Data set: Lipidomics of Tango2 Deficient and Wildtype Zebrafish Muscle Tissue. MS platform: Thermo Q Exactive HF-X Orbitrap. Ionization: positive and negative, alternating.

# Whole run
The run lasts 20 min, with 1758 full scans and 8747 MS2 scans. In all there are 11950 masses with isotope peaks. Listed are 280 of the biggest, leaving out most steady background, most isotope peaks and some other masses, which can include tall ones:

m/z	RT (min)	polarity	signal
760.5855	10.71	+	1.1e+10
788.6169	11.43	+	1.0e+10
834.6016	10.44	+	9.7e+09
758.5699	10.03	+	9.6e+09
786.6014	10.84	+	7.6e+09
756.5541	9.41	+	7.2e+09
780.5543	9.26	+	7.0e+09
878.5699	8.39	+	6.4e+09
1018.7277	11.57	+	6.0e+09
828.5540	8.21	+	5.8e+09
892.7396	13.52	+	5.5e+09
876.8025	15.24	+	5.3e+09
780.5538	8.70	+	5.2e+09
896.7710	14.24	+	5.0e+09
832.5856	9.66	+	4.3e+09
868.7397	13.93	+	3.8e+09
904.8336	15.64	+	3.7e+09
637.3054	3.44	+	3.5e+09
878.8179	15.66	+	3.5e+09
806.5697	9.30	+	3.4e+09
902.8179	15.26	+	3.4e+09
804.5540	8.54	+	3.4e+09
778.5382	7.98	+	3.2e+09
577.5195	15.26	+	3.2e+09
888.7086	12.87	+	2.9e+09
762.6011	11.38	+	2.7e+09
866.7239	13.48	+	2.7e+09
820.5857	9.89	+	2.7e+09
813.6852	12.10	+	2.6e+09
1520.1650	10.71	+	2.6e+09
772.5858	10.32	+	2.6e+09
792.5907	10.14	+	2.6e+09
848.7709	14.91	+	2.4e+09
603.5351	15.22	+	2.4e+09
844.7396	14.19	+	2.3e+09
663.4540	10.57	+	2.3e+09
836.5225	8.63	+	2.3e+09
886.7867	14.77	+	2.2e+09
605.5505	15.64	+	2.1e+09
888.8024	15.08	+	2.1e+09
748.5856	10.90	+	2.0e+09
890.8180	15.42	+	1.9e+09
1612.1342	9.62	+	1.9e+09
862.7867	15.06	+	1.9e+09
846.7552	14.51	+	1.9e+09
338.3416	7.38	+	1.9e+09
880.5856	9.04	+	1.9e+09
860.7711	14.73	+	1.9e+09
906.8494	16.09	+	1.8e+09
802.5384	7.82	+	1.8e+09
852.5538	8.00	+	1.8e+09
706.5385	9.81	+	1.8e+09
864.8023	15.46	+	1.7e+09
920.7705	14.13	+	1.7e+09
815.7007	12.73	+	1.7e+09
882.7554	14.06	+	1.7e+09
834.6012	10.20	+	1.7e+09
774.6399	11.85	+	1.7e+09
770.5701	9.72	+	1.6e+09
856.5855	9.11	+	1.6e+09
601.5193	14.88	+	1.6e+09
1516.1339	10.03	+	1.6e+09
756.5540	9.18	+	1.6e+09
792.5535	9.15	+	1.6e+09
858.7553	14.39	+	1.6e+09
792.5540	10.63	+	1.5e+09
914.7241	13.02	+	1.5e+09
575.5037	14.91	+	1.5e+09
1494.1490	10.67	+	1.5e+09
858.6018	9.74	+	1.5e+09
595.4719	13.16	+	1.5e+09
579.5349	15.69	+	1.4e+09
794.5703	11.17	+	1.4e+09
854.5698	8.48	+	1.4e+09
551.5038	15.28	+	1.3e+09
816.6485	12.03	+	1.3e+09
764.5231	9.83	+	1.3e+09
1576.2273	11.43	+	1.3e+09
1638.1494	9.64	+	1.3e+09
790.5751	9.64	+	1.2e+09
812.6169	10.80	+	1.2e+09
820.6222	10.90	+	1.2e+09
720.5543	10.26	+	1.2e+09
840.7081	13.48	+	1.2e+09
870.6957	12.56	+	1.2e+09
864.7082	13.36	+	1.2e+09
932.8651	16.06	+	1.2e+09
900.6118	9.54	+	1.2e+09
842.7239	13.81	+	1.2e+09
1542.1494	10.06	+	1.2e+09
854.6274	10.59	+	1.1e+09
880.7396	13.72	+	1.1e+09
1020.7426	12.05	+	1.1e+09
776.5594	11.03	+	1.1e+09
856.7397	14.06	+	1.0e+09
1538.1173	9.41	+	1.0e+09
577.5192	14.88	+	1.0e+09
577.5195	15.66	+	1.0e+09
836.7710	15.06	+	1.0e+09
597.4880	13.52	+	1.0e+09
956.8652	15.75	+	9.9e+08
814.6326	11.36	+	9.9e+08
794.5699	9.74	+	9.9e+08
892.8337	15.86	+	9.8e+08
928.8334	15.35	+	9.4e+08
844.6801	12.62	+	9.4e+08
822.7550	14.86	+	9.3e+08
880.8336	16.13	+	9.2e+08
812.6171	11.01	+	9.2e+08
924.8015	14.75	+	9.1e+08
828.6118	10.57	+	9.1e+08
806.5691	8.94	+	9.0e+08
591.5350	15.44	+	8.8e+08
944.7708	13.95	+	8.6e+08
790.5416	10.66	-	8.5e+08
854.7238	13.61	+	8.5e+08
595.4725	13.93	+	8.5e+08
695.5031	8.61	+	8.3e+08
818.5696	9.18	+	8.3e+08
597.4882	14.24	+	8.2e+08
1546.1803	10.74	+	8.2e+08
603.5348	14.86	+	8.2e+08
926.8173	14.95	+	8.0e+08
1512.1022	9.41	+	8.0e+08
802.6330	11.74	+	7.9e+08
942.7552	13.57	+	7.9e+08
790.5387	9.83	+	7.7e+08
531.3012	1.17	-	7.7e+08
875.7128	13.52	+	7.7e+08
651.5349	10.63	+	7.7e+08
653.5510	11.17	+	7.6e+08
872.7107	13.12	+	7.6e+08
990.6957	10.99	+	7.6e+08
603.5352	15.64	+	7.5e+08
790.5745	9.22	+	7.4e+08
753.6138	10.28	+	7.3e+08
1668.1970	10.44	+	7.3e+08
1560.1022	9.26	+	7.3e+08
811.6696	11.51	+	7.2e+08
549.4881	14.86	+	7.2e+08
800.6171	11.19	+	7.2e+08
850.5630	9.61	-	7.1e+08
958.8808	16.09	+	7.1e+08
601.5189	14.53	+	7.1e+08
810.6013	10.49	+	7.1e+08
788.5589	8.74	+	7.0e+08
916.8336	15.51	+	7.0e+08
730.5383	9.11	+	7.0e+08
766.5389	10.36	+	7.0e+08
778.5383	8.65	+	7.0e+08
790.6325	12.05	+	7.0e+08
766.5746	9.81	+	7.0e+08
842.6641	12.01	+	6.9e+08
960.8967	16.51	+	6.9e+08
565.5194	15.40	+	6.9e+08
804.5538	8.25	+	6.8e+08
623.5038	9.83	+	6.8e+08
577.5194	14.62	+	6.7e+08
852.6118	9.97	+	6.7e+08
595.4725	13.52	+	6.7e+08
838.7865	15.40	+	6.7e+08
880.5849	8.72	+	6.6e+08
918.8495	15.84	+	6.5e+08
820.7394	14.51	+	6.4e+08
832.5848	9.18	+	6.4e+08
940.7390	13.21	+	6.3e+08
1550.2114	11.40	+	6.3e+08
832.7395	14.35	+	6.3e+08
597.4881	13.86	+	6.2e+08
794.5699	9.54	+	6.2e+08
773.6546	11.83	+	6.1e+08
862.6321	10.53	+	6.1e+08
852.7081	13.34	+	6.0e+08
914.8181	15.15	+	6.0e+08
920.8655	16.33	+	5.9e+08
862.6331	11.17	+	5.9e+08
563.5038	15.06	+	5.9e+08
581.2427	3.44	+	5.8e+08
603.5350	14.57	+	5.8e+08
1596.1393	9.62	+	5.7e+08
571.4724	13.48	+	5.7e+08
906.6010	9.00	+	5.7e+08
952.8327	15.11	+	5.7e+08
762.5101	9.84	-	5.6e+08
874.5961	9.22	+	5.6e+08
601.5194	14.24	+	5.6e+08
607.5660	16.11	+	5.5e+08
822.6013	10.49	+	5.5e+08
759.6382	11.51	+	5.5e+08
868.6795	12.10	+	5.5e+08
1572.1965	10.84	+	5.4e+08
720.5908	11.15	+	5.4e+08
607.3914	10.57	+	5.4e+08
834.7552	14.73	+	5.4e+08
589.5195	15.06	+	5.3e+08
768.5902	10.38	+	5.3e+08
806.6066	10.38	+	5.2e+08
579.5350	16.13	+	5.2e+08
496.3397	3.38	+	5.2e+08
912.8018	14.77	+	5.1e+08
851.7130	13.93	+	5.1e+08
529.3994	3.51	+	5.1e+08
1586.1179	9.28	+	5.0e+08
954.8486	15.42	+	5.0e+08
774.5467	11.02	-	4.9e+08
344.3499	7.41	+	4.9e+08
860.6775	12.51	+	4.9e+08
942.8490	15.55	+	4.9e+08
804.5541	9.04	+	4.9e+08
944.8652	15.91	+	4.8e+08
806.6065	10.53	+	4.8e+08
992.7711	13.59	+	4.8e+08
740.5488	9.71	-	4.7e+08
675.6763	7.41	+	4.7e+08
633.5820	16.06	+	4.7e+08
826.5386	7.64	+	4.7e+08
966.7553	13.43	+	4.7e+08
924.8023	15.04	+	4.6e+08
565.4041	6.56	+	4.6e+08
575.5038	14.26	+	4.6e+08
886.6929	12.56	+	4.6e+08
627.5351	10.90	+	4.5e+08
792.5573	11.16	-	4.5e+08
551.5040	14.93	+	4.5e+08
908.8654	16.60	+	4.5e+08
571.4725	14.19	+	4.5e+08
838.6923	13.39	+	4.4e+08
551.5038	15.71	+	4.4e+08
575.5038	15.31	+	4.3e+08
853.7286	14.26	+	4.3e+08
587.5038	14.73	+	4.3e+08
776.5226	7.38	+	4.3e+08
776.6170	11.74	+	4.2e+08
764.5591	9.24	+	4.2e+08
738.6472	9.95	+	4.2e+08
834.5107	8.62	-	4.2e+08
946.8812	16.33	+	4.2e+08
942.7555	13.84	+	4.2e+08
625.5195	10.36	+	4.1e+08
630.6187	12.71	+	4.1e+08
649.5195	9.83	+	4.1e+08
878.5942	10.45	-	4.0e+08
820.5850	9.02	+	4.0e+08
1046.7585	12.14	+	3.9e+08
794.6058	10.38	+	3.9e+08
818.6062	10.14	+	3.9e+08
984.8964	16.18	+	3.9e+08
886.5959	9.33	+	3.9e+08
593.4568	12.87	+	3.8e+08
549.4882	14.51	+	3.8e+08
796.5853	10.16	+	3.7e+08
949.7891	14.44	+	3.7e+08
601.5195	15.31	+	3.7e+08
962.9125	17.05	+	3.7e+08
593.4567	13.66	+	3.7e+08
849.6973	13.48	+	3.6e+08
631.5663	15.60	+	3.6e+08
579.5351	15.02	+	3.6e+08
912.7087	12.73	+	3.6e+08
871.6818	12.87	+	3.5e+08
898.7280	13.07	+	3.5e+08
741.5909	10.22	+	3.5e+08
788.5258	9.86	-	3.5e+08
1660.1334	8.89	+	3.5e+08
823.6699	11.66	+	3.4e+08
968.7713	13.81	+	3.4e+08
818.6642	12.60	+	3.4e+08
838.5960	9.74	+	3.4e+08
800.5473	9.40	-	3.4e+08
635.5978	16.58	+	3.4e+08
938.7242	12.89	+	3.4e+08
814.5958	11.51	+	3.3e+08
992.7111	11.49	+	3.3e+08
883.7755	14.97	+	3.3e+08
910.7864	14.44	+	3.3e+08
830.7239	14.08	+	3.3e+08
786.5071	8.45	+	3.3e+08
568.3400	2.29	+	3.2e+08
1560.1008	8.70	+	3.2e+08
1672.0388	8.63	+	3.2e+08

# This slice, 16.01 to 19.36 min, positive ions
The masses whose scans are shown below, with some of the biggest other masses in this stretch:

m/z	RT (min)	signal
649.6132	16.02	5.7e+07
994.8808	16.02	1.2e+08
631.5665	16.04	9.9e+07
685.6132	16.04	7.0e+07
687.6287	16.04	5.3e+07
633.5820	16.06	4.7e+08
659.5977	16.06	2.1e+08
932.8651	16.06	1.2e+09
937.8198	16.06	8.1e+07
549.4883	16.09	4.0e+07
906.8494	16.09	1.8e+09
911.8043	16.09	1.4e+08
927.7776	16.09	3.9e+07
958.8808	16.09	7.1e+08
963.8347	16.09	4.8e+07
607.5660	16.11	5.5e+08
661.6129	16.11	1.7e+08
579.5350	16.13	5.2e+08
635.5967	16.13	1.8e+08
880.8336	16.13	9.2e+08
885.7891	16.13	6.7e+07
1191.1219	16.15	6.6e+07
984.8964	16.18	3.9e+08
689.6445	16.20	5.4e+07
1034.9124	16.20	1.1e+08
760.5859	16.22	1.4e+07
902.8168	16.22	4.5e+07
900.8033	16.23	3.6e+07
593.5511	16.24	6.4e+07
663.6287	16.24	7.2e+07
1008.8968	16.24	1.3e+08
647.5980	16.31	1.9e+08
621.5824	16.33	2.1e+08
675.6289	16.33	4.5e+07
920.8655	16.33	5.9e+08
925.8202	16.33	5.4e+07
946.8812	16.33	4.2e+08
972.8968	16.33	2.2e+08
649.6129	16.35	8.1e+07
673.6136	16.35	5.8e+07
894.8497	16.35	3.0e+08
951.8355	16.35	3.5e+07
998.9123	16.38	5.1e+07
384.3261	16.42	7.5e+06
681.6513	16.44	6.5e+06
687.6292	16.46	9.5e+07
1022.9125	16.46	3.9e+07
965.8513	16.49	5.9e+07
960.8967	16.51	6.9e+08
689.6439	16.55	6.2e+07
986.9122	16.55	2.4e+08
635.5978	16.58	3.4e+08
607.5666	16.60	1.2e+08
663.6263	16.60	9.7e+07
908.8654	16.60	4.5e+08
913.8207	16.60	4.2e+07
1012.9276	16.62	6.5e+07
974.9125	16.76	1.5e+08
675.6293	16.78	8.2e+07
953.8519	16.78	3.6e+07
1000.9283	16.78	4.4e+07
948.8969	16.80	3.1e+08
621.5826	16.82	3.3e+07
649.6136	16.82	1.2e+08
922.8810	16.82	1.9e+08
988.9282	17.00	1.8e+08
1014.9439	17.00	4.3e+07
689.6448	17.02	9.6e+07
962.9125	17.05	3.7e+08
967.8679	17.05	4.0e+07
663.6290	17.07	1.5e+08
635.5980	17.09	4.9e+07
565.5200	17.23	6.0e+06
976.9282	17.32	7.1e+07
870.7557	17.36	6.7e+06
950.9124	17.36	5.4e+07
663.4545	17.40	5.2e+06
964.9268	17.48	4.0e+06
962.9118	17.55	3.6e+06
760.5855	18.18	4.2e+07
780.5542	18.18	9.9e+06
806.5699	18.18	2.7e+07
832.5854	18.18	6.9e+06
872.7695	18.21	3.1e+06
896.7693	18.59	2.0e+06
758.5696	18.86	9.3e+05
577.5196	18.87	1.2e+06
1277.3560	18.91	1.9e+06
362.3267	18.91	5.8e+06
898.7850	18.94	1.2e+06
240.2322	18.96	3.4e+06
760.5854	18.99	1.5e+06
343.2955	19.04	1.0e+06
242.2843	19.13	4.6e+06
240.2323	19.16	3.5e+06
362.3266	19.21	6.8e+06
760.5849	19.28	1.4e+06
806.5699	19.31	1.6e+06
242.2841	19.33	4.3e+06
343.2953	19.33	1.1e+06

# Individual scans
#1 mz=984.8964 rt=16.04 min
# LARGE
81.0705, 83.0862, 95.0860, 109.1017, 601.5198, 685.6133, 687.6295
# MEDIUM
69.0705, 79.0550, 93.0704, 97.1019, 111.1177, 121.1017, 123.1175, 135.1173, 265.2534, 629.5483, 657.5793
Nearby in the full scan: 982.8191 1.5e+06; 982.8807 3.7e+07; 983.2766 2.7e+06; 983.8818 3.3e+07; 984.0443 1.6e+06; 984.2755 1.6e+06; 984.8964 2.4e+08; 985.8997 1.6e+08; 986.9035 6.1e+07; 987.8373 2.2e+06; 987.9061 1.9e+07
triacylglycerol; TG 60:4; C63H114O6; [M+NH4]+.
Fragment ions:
69.0705 C5H9+
79.0550 C6H7+
81.0705 C6H9+
83.0862 C6H11+
93.0704 C7H9+
95.0860 C7H11+
97.1019 C7H13+
109.1017 C8H13+
111.1177 C8H15+
121.1017 C9H13+
123.1175 C9H15+
135.1173 C10H15+
265.2534 C18H33O+
601.5198 C39H69O4+
687.6295 C45H83O4+

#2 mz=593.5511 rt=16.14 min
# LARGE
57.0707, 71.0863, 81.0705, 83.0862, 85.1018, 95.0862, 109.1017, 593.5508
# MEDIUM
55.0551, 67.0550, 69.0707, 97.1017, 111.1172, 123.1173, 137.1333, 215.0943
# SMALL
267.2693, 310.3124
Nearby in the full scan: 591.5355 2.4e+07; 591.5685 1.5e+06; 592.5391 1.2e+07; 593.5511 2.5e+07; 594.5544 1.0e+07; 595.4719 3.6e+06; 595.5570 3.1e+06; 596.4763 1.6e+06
Ion formula probably C38H73O4+. (p = 0.82).
Fragment ions:
55.0551 C4H7+
57.0707 C4H9+
67.0550 C5H7+
69.0707 C5H9+
71.0863 C5H11+
81.0705 C6H9+
83.0862 C6H11+
85.1018 C6H13+
95.0862 C7H11+
97.1017 C7H13+
109.1017 C8H13+
111.1172 C8H15+
123.1173 C9H15+
137.1333 C10H17+
267.2693 C18H35O+
593.5508 C38H73O4+ (precursor)

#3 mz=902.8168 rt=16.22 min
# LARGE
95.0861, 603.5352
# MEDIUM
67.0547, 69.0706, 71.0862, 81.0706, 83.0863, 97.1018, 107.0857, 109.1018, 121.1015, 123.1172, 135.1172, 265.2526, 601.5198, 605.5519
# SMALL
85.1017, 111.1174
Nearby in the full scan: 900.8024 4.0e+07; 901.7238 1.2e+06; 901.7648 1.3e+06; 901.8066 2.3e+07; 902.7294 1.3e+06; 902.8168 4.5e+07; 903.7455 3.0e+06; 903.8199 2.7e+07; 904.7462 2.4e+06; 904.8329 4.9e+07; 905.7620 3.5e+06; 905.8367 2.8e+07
Ion formula probably C55H109NNaO6+. Another ion of the same compound would help confirm this. (p = 0.88).
Fragment ions:
67.0547 C5H7+
69.0706 C5H9+
71.0862 C5H11+
81.0706 C6H9+
83.0863 C6H11+
85.1017 C6H13+
95.0861 C7H11+
97.1018 C7H13+
107.0857 C8H11+
109.1018 C8H13+
111.1174 C8H15+
121.1015 C9H13+
123.1172 C9H15+
135.1172 C10H15+
601.5198 C37H70NaO4+
603.5352 C37H72NaO4+

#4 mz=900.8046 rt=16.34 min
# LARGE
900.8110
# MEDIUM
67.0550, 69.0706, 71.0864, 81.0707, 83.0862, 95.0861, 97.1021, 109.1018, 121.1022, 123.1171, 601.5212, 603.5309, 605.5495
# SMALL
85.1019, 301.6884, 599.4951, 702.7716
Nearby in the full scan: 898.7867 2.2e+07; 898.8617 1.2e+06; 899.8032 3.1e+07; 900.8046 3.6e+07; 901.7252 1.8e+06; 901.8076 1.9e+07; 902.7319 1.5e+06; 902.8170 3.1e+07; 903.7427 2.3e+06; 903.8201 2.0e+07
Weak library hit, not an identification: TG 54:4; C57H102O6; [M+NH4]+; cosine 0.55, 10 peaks. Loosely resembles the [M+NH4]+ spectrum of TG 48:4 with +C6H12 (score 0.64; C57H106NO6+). By mass alone: 123.1171 C9H15+, 121.1022 C9H13+, 109.1018 C8H13+, 97.1021 C7H13+, 95.0861 C7H11+, 85.1019 C6H13+, 83.0862 C6H11+, 81.0707 C6H9+, 71.0864 C5H11+, 69.0706 C5H9+, 67.0550 C5H7+.

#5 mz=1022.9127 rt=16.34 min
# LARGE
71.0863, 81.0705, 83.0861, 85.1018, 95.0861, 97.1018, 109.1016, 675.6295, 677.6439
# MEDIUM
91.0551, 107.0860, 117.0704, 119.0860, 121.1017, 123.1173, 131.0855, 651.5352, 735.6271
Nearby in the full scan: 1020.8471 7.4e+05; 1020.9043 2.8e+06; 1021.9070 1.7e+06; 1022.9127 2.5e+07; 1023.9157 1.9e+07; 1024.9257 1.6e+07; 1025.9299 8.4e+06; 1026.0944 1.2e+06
Composition C66H120NO6+; not identified further. (p = 0.98). Class: Glycerolipids.
Fragment ions:
71.0863 C5H11+
81.0705 C6H9+
83.0861 C6H11+
85.1018 C6H13+
91.0551 C7H7+
95.0861 C7H11+
97.1018 C7H13+
107.0860 C8H11+
109.1016 C8H13+
117.0704 C9H9+
119.0860 C9H11+
121.1017 C9H13+
123.1173 C9H15+
131.0855 C10H11+
675.6295 C44H83O4+

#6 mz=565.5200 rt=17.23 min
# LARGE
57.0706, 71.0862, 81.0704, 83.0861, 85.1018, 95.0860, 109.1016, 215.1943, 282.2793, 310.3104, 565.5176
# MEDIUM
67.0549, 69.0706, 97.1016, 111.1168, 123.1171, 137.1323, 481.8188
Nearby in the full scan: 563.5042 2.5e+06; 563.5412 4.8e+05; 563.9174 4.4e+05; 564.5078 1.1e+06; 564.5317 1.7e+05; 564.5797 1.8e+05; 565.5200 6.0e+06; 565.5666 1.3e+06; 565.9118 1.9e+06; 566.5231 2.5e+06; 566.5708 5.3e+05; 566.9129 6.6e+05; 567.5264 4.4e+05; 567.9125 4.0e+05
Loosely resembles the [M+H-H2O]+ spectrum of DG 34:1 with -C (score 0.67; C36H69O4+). Formula candidates: C36H69O4+, score 0.83. If right, neutral C36H68O4, [M+H]+. Assuming C36H69O4+: assigned ions: 137.1323 C10H17+, 123.1171 C9H15+, 111.1168 C8H15+, 109.1016 C8H13+, 97.1016 C7H13+, 95.0860 C7H11+, 85.1018 C6H13+, 83.0861 C6H11+, 81.0704 C6H9+, 71.0862 C5H11+, 69.0706 C5H9+, 67.0549 C5H7+, 57.0706 C4H9+.

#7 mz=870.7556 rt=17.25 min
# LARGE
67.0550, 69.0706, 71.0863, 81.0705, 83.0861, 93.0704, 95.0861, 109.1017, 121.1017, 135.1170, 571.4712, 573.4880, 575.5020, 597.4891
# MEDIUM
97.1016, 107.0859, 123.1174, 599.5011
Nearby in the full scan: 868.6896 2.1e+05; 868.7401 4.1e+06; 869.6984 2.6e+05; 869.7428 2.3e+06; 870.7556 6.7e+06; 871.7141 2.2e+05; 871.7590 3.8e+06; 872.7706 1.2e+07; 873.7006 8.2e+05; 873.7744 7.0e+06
Composition C55H100NO6+; not identified further. (p = 1.00). Class: Glycerolipids.
Fragment ions:
67.0550 C5H7+
69.0706 C5H9+
71.0863 C5H11+
81.0705 C6H9+
83.0861 C6H11+
93.0704 C7H9+
95.0861 C7H11+
97.1016 C7H13+
107.0859 C8H11+
109.1017 C8H13+
121.1017 C9H13+
123.1174 C9H15+
135.1170 C10H15+
597.4891 C39H65O4+

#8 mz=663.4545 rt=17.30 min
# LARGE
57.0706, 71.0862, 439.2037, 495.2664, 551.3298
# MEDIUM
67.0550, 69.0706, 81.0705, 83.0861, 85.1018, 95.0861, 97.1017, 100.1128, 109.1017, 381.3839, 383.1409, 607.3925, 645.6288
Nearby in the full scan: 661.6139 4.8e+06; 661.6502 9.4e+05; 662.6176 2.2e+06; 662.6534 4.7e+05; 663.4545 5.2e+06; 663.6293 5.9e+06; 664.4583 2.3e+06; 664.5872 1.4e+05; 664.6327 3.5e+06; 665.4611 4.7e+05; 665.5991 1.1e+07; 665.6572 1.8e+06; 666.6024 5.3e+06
Ion formula probably C42H64O4P+. (p = 0.85) The spectrum may be mixed.
Fragment ions:
57.0706 C4H9+
67.0550 C5H7+
69.0706 C5H9+
71.0862 C5H11+
81.0705 C6H9+
83.0861 C6H11+
85.1018 C6H13+
95.0861 C7H11+
97.1017 C7H13+
109.1017 C8H13+
439.2037 C26H32O4P+
495.2664 C30H40O4P+
551.3298 C34H48O4P+
607.3925 C38H56O4P+
Possible structures for C42H63O4P [M+H]+ (probability):
Tris(2,4-di-tert-butylphenyl)phosphate, CC(C)(C)c1ccc(OP(=O)(Oc2ccc(C(C)(C)C)cc2C(C)(C)C)Oc2ccc(C(C)(C)C)cc2C(C)(C)C)c(C(C)(C)C)c1: 20%
something else: 80%

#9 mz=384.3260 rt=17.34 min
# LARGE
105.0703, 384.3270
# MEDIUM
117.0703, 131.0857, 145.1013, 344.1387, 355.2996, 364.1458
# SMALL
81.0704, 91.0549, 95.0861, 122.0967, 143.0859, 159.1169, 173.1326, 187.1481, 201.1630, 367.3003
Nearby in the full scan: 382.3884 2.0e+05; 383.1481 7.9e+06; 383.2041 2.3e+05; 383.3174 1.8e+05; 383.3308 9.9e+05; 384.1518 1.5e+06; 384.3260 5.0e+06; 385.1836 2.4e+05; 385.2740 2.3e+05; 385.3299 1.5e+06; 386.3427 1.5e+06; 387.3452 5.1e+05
Ion formula probably C26H42NO+. (p = 0.76).
Fragment ions:
81.0704 C6H9+
91.0549 C7H7+
95.0861 C7H11+
105.0703 C8H9+
117.0703 C9H9+
122.0967 C8H12N+
131.0857 C10H11+
143.0859 C11H11+
145.1013 C11H13+
159.1169 C12H15+
173.1326 C13H17+
187.1481 C14H19+
367.3003 C26H39O+
384.3270 C26H42NO+ (precursor)

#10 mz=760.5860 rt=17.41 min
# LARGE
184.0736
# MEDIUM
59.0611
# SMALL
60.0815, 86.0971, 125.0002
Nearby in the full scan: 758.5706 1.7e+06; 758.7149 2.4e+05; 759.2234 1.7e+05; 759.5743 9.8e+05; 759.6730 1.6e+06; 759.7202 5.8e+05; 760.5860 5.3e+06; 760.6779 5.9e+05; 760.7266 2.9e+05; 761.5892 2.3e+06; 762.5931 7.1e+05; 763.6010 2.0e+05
phosphatidylcholine; PC 34:1; C42H82NO8P; [M+H]+.
Fragment ions:
86.0971 C5H12N+
184.0736 C5H15NO4P+

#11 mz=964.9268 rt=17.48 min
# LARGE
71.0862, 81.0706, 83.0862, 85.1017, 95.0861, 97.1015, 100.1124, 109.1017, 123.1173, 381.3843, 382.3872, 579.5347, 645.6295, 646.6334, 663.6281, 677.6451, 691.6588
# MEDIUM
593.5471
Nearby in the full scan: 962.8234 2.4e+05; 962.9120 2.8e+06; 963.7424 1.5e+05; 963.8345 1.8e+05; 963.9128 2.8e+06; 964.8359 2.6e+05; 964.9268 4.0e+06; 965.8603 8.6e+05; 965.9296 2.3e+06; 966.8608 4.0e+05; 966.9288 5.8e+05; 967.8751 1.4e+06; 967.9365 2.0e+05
Ion formula probably C61H122NO6+. (p = 0.74). Class: Glycerolipids.
Fragment ions:
71.0862 C5H11+
81.0706 C6H9+
83.0862 C6H11+
85.1017 C6H13+
95.0861 C7H11+
97.1015 C7H13+
109.1017 C8H13+
123.1173 C9H15+
677.6451 C44H85O4+

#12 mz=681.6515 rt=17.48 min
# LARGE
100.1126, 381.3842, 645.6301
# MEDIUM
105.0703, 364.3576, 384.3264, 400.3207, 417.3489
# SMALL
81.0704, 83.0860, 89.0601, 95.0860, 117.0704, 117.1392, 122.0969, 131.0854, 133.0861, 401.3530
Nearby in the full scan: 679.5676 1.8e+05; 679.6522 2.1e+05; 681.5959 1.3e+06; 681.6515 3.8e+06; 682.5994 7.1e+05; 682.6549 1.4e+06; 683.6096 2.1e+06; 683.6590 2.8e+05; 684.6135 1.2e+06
Likely formula C42H84N2O4 ([M+H]+, ion C42H85N2O4+). (p = 0.97). Class: Fatty Acyls.
Fragment ions:
83.0860 C6H11+
95.0860 C7H11+
100.1126 C6H14N+
105.0703 C8H9+
117.0704 C9H9+
117.1392 C6H17N2+
122.0969 C8H12N+
131.0854 C10H11+
645.6301 C42H81N2O2+

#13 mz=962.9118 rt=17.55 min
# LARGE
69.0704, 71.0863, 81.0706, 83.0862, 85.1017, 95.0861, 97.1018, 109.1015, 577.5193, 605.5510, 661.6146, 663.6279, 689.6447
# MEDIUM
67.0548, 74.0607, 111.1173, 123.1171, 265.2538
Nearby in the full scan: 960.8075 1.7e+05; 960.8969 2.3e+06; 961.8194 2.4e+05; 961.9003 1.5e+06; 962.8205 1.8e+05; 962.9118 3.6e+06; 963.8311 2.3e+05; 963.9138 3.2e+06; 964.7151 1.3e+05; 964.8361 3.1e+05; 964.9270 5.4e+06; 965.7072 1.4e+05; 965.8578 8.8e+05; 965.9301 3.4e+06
Composition C61H120NO6+; not identified further. (p = 0.99). Class: Glycerolipids.
Fragment ions:
67.0548 C5H7+
69.0704 C5H9+
71.0863 C5H11+
81.0706 C6H9+
83.0862 C6H11+
85.1017 C6H13+
95.0861 C7H11+
97.1018 C7H13+
109.1015 C8H13+
111.1173 C8H15+
123.1171 C9H15+
265.2538 C18H33O+
605.5510 C39H73O4+
661.6146 C43H81O4+

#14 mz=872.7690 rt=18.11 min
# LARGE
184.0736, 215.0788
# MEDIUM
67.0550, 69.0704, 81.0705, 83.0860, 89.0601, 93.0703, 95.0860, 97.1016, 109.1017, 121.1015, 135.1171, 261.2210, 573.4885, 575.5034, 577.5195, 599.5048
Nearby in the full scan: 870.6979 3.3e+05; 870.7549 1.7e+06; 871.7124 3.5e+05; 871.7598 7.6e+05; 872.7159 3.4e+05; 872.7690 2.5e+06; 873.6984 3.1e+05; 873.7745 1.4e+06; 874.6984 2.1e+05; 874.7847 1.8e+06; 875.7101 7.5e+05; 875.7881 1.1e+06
triacylglycerol; TG 52:4; C55H98O6; [M+NH4]+.
Fragment ions:
67.0550 C5H7+
69.0704 C5H9+
81.0705 C6H9+
83.0860 C6H11+
93.0703 C7H9+
95.0860 C7H11+
97.1016 C7H13+
109.1017 C8H13+
121.1015 C9H13+
135.1171 C10H15+
215.0788 C9H13NO5+•
573.4885 C37H65O4+
599.5048 C39H67O4+

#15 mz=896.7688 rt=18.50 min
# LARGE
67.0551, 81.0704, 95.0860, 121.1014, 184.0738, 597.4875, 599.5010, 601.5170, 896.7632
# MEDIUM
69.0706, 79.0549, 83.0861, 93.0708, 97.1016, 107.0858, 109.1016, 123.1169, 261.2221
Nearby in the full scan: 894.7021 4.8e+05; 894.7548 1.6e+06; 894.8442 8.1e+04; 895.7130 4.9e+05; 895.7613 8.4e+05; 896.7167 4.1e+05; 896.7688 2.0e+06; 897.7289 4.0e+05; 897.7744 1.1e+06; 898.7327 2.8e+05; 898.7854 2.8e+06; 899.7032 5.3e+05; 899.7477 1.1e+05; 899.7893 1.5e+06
By mass alone: 123.1169 C9H15+, 121.1014 C9H13+, 109.1016 C8H13+, 107.0858 C8H11+, 97.1016 C7H13+, 95.0860 C7H11+, 93.0708 C7H9+, 83.0861 C6H11+, 81.0704 C6H9+, 79.0549 C6H7+, 69.0706 C5H9+, 67.0551 C5H7+.

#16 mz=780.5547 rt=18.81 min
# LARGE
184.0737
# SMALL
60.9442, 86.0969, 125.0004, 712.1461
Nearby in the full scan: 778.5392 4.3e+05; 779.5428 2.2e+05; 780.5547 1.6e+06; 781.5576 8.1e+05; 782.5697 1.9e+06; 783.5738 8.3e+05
Likely formula C44H78NO8P ([M+H]+, ion C44H79NO8P+). (p = 0.99). Class: Glycerophospholipids.
Fragment ions:
86.0969 C5H12N+
184.0737 C5H15NO4P+

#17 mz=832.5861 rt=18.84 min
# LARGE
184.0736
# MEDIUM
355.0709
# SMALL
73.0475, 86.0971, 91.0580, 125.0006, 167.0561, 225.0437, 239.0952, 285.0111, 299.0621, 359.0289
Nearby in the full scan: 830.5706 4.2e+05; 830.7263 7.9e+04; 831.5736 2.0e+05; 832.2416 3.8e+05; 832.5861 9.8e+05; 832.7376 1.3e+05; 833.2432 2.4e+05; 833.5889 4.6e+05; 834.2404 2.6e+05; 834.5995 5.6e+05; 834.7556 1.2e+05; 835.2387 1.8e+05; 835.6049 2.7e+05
[M+H]+ of PC 40:7, C48H82NO8P (rule-based lipid annotation).
Fragment ions:
86.0971 C5H12N+
184.0736 C5H15NO4P+

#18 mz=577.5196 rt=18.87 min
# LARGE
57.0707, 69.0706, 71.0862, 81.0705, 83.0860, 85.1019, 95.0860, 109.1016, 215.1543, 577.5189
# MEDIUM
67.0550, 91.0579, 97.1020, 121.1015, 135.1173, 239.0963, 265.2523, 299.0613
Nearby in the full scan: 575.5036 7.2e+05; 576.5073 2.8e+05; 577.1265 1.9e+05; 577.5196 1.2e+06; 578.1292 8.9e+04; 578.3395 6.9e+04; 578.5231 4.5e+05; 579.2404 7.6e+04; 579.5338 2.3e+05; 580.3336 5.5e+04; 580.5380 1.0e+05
Composition C37H69O4+; not identified further. (p = 1.00).
Fragment ions:
57.0707 C4H9+
67.0550 C5H7+
69.0706 C5H9+
71.0862 C5H11+
81.0705 C6H9+
83.0860 C6H11+
85.1019 C6H13+
95.0860 C7H11+
97.1020 C7H13+
109.1016 C8H13+
121.1015 C9H13+
135.1173 C10H15+
577.5189 C37H69O4+ (precursor)

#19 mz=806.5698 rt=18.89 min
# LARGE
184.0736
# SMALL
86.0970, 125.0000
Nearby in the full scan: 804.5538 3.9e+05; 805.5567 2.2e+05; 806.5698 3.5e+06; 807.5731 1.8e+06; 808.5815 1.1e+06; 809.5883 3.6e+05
[M+H]+ of PC 38:6, C46H80NO8P. (p = 0.97).
Fragment ions:
86.0970 C5H12N+
184.0736 C5H15NO4P+

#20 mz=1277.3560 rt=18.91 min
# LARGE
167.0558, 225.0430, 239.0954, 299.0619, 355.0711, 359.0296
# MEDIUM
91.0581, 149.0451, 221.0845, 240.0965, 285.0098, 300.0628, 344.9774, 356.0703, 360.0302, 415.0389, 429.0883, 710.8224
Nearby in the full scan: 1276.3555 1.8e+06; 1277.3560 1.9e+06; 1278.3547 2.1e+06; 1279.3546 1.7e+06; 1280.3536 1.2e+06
Reads as siloxane background ion. (p = 0.95)

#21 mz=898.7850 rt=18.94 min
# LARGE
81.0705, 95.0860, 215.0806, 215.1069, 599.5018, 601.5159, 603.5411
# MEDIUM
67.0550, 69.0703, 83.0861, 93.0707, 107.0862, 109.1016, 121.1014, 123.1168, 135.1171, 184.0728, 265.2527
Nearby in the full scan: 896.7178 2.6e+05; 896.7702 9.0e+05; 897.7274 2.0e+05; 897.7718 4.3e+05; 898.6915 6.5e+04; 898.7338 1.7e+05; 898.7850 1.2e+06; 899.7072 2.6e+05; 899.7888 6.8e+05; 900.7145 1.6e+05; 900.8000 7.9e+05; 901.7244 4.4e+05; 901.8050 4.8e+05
Composition C57H104NO6+; not identified further. (p = 0.94). Class: Glycerolipids.
Fragment ions:
67.0550 C5H7+
69.0703 C5H9+
81.0705 C6H9+
83.0861 C6H11+
93.0707 C7H9+
95.0860 C7H11+
107.0862 C8H11+
109.1016 C8H13+
121.1014 C9H13+
123.1168 C9H15+
135.1171 C10H15+
215.0806 C9H13NO5+•
215.1069 C14H15O2+

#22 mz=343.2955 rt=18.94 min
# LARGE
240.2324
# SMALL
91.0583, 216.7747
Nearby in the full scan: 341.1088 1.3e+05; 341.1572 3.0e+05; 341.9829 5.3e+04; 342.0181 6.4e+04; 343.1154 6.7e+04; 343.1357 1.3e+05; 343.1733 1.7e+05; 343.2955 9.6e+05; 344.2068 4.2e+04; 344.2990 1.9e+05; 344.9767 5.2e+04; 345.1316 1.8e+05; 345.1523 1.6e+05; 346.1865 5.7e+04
Composition C19H39N2O3+; not identified further. (p = 1.00). Class: Carboxylic acids and derivatives.
Fragment ions:
240.2324 C15H30NO+

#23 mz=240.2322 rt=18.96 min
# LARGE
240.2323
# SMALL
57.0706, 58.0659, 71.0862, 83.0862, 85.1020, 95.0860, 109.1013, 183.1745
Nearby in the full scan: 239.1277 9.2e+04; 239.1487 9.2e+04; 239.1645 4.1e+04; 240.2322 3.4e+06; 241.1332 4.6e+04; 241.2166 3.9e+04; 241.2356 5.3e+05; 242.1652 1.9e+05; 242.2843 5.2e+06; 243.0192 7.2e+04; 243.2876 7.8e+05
Composition C15H30NO+; not identified further. May be an in-source fragment. (p = 1.00).
Fragment ions:
57.0706 C4H9+
58.0659 C3H8N+
71.0862 C5H11+
83.0862 C6H11+
85.1020 C6H13+
95.0860 C7H11+
109.1013 C8H13+
183.1745 C12H23O+
240.2323 C15H30NO+ (precursor)

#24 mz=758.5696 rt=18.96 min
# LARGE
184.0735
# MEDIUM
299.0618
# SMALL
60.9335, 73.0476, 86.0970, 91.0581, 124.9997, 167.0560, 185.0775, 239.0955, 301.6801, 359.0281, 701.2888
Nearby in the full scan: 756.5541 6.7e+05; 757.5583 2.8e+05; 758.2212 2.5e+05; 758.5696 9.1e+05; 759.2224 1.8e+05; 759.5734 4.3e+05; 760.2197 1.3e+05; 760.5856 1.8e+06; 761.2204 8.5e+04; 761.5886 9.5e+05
[M+H]+ of PC 34:2, C42H80NO8P (rule-based lipid annotation).
Fragment ions:
86.0970 C5H12N+
184.0735 C5H15NO4P+

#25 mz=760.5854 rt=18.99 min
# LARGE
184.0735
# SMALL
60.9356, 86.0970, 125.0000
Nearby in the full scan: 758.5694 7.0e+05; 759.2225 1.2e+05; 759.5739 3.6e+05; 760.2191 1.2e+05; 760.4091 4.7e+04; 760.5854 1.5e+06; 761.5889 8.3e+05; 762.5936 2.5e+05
PC 34:1, C42H82NO8P, [M+H]+; phosphatidylcholine by its class-specific fragments.
Fragment ions:
86.0970 C5H12N+
184.0735 C5H15NO4P+

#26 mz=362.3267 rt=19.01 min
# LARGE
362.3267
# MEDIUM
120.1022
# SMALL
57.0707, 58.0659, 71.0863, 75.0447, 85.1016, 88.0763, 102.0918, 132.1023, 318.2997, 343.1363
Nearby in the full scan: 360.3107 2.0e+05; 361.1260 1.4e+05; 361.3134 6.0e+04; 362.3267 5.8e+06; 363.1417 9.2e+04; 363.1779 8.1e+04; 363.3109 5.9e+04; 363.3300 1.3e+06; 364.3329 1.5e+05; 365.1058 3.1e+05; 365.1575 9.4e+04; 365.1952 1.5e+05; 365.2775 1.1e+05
Composition C20H44NO4+; not identified further. (p = 1.00). Class: Organonitrogen compounds.
Fragment ions:
57.0707 C4H9+
58.0659 C3H8N+
71.0863 C5H11+
75.0447 C3H7O2+
85.1016 C6H13+
88.0763 C4H10NO+
102.0918 C5H12NO+
120.1022 C5H14NO2+
132.1023 C6H14NO2+
362.3267 C20H44NO4+ (precursor)

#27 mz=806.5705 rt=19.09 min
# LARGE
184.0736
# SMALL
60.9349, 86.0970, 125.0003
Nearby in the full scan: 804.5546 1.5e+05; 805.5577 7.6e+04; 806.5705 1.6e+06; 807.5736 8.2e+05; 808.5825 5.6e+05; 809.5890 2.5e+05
PC 38:6, C46H80NO8P, [M+H]+; phosphatidylcholine by its class-specific fragments.
Fragment ions:
86.0970 C5H12N+
184.0736 C5H15NO4P+

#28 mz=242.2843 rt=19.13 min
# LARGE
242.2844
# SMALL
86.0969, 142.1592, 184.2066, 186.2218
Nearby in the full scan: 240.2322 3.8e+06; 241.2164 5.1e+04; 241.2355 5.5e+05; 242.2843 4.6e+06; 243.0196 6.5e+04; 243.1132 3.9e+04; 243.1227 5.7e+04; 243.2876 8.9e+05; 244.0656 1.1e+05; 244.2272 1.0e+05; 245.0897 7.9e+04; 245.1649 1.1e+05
[M]+ of C16H36N: Tetrabutylammonium, CCCC[N+](CCCC)(CCCC)CCCC, or an isomer much like it. (p = 0.95).
Fragment ions:
86.0969 C5H12N+
142.1592 C9H20N+
184.2066 C12H26N+
186.2218 C12H28N+
242.2844 C16H36N+ (precursor)
Possible structures for C16H36N [M]+ (probability):
Tetrabutylammonium, CCCC[N+](CCCC)(CCCC)CCCC: 49%
something else: 51%

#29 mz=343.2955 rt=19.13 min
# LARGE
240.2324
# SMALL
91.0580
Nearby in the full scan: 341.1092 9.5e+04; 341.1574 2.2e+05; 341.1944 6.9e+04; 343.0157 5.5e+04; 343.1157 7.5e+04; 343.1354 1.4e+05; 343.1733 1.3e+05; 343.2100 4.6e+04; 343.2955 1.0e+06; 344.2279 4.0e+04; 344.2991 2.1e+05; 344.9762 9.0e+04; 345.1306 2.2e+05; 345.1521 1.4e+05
Composition C19H39N2O3+; not identified further. (p = 1.00). Class: Carboxylic acids and derivatives.
Fragment ions:
240.2324 C15H30NO+

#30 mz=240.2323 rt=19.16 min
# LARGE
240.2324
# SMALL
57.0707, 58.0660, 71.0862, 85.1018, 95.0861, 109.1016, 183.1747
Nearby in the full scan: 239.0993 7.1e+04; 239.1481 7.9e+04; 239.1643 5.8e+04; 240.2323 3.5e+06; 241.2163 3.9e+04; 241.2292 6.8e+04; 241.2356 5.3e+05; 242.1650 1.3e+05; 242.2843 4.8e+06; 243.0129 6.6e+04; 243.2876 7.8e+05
Composition C15H30NO+; not identified further. May be an in-source fragment. (p = 1.00).
Fragment ions:
57.0707 C4H9+
58.0660 C3H8N+
71.0862 C5H11+
85.1018 C6H13+
95.0861 C7H11+
109.1016 C8H13+
183.1747 C12H23O+
240.2324 C15H30NO+ (precursor)

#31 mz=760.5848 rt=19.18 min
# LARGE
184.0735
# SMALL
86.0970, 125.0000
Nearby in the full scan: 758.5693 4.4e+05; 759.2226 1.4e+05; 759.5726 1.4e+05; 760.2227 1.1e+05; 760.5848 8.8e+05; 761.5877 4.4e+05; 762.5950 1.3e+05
PC 34:1, C42H82NO8P, [M+H]+; phosphatidylcholine by its class-specific fragments.
Fragment ions:
86.0970 C5H12N+
184.0735 C5H15NO4P+

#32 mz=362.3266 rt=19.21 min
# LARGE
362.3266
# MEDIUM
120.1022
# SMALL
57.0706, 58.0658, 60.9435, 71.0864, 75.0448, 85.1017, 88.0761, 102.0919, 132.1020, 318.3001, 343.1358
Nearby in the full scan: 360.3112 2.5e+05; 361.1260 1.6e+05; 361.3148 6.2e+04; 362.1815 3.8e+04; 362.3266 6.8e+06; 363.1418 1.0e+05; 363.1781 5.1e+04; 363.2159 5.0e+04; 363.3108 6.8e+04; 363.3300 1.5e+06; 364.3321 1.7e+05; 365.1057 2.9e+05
Composition C20H44NO4+; not identified further. (p = 1.00). Class: Organonitrogen compounds.
Fragment ions:
57.0706 C4H9+
58.0658 C3H8N+
71.0864 C5H11+
75.0448 C3H7O2+
85.1017 C6H13+
88.0761 C4H10NO+
102.0919 C5H12NO+
120.1022 C5H14NO2+
132.1020 C6H14NO2+
362.3266 C20H44NO4+ (precursor)

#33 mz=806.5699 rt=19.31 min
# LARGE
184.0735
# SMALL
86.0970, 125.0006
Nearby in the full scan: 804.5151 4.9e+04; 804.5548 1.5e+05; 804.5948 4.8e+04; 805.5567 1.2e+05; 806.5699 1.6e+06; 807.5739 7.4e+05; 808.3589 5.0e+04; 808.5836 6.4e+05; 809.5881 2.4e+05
Lipid: PC 38:6 (C46H80NO8P, [M+H]+).
Fragment ions:
86.0970 C5H12N+
184.0735 C5H15NO4P+

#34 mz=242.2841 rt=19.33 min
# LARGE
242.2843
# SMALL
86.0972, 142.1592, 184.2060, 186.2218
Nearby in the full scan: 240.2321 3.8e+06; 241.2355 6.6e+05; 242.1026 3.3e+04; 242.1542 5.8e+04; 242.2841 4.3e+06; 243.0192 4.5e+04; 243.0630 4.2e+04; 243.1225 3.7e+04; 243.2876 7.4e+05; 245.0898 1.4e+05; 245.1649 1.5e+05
[M]+ of C16H36N: Tetrabutylammonium, CCCC[N+](CCCC)(CCCC)CCCC, or an isomer much like it. (p = 0.95). Class: Organonitrogen compounds.
Fragment ions:
86.0972 C5H12N+
142.1592 C9H20N+
184.2060 C12H26N+
186.2218 C12H28N+
242.2843 C16H36N+ (precursor)
Possible structures for C16H36N [M]+ (probability):
Tetrabutylammonium, CCCC[N+](CCCC)(CCCC)CCCC: 49%
something else: 51%

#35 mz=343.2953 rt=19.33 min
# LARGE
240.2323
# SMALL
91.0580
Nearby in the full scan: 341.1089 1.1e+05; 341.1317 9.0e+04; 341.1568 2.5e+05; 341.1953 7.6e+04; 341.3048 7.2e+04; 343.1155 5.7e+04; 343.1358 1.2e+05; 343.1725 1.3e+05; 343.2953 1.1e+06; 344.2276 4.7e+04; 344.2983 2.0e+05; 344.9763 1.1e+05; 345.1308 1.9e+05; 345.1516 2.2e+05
Composition C19H39N2O3+; not identified further. (p = 0.93).
Fragment ions:
240.2323 C15H30NO+

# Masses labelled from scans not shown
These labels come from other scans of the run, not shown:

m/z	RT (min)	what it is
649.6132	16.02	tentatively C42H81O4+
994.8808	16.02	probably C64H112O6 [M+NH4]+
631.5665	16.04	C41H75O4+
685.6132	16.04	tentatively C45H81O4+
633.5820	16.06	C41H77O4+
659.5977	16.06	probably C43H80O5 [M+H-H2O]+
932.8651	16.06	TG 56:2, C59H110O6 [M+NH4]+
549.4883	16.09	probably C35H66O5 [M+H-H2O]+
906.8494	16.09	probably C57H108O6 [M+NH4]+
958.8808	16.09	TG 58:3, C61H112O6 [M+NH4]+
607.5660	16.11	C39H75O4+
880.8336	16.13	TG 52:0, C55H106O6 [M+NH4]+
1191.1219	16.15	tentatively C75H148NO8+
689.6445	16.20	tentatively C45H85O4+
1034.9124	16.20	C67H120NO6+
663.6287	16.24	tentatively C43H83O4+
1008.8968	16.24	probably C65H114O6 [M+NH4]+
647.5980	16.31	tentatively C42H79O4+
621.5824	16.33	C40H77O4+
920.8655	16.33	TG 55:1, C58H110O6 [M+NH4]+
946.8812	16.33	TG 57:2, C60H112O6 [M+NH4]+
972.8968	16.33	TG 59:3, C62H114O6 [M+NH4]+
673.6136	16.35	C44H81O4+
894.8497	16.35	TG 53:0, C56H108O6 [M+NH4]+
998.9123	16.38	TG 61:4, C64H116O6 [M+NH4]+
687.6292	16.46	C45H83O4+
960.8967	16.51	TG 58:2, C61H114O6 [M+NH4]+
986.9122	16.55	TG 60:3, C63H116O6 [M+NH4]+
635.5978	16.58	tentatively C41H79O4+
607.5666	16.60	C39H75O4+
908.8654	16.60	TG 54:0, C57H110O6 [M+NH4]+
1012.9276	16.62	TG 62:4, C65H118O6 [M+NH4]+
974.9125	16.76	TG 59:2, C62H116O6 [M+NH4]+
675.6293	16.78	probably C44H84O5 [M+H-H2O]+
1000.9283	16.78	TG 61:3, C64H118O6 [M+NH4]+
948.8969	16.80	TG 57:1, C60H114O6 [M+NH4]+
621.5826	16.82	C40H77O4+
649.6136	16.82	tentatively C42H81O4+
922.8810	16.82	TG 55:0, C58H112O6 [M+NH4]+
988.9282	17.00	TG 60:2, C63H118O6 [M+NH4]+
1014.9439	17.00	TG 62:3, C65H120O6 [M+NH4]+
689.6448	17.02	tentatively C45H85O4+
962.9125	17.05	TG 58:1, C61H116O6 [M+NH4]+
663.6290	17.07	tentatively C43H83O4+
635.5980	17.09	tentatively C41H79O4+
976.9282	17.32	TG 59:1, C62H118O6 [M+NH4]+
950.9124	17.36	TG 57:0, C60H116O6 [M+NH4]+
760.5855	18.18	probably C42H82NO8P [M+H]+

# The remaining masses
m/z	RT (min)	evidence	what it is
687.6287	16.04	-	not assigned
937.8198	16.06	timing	probably [M+Na]+ of the molecule that gives 932.8651 (TG 56:2)
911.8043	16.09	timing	probably [M+Na]+ of the molecule that gives 906.8494 (C57H108O6)
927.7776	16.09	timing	probably [M+K]+ of the molecule that gives 906.8494 (C57H108O6)
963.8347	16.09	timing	probably [M+Na]+ of the molecule that gives 958.8808 (TG 58:3)
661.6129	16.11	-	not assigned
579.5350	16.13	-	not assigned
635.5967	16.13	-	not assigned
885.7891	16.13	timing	probably [M+Na]+ of the molecule that gives 880.8336 (TG 52:0)
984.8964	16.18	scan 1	TG 60:4, C63H114O6 [M+NH4]+
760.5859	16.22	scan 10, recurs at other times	PC 34:1, C42H82NO8P [M+H]+ (perhaps background, or a peak's tail)
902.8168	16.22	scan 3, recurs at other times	tentatively C55H109NNaO6+ (perhaps background, or a peak's tail)
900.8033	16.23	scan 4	not assigned
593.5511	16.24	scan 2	tentatively C38H73O4+
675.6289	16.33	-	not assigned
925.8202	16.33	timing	probably [M+Na]+ of the molecule that gives 920.8655 (TG 55:1)
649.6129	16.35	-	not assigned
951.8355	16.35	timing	probably [M+Na]+ of the molecule that gives 946.8812 (TG 57:2)
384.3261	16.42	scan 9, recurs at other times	tentatively C26H42NO+ (perhaps background, or a peak's tail)
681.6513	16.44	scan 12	probably C42H84N2O4 [M+H]+
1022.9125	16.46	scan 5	C66H120NO6+
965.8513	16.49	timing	probably [M+Na]+ of the molecule that gives 960.8967 (TG 58:2)
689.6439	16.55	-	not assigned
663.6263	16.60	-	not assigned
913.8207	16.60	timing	probably [M+Na]+ of the molecule that gives 908.8654 (TG 54:0)
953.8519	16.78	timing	probably [M+Na]+ of the molecule that gives 948.8969 (TG 57:1)
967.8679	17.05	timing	probably [M+Na]+ of the molecule that gives 962.9125 (TG 58:1)
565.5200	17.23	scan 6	not assigned
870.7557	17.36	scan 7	C55H100NO6+
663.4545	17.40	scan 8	tentatively C42H64O4P+ (the spectrum may be mixed)
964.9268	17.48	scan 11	tentatively C61H122NO6+
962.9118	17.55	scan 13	C61H120NO6+
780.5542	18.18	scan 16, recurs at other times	probably C44H78NO8P [M+H]+ (perhaps background, or a peak's tail)
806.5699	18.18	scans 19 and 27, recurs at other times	PC 38:6, C46H80NO8P [M+H]+ (perhaps background, or a peak's tail)
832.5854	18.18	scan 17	PC 40:7, C48H82NO8P [M+H]+
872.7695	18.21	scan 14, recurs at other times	TG 52:4, C55H98O6 [M+NH4]+ (perhaps background, or a peak's tail)
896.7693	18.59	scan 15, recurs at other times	not assigned (perhaps background, or a peak's tail)
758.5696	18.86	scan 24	PC 34:2, C42H80NO8P [M+H]+
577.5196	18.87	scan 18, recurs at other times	C37H69O4+ (perhaps background, or a peak's tail)
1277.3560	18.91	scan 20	probably a siloxane background ion
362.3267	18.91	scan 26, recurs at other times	C20H44NO4+ (perhaps background, or a peak's tail)
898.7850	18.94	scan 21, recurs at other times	C57H104NO6+ (perhaps background, or a peak's tail)
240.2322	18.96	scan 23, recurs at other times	C15H30NO+ (perhaps background, or a peak's tail)
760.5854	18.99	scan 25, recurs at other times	PC 34:1, C42H82NO8P [M+H]+ (perhaps background, or a peak's tail)
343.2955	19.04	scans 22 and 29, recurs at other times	C19H39N2O3+ (perhaps background, or a peak's tail)
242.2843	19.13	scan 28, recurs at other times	Tetrabutylammonium or an isomer, C16H36N [M]+, usually a lab contaminant (perhaps background, or a peak's tail)
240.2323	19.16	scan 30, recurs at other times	C15H30NO+ (perhaps background, or a peak's tail)
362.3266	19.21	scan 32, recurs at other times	C20H44NO4+ (perhaps background, or a peak's tail)
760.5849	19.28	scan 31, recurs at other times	PC 34:1, C42H82NO8P [M+H]+ (perhaps background, or a peak's tail)
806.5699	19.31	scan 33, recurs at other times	PC 38:6, C46H80NO8P [M+H]+ (perhaps background, or a peak's tail)
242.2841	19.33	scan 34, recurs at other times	Tetrabutylammonium or an isomer, C16H36N [M]+, usually a lab contaminant (perhaps background, or a peak's tail)
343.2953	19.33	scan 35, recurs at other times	C19H39N2O3+ (perhaps background, or a peak's tail)

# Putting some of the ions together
- At 16.06 min, 2 masses probably come from one molecule, TG 56:2 (C59H110O6): 932.8651 [M+NH4]+ and 937.8198 [M+Na]+.
- At 16.09 min, 2 masses probably come from one molecule, TG 58:3 (C61H112O6): 958.8808 [M+NH4]+ and 963.8347 [M+Na]+.
- At 16.09 min, 3 masses probably come from one molecule, C57H108O6: 906.8494 [M+NH4]+, 911.8043 [M+Na]+ and 927.7776 [M+K]+.
- At 16.13 min, 2 masses probably come from one molecule, TG 52:0 (C55H106O6): 880.8336 [M+NH4]+ and 885.7891 [M+Na]+.
- At 16.33 min, 2 masses probably come from one molecule, TG 55:1 (C58H110O6): 920.8655 [M+NH4]+ and 925.8202 [M+Na]+.
- At 16.33 min, 2 masses probably come from one molecule, TG 57:2 (C60H112O6): 946.8812 [M+NH4]+ and 951.8355 [M+Na]+.
- At 16.51 min, 2 masses probably come from one molecule, TG 58:2 (C61H114O6): 960.8967 [M+NH4]+ and 965.8513 [M+Na]+.
- At 16.60 min, 2 masses probably come from one molecule, TG 54:0 (C57H110O6): 908.8654 [M+NH4]+ and 913.8207 [M+Na]+.
- At 16.80 min, 2 masses probably come from one molecule, TG 57:1 (C60H114O6): 948.8969 [M+NH4]+ and 953.8519 [M+Na]+.
- At 17.05 min, 2 masses probably come from one molecule, TG 58:1 (C61H116O6): 962.9125 [M+NH4]+ and 967.8679 [M+Na]+.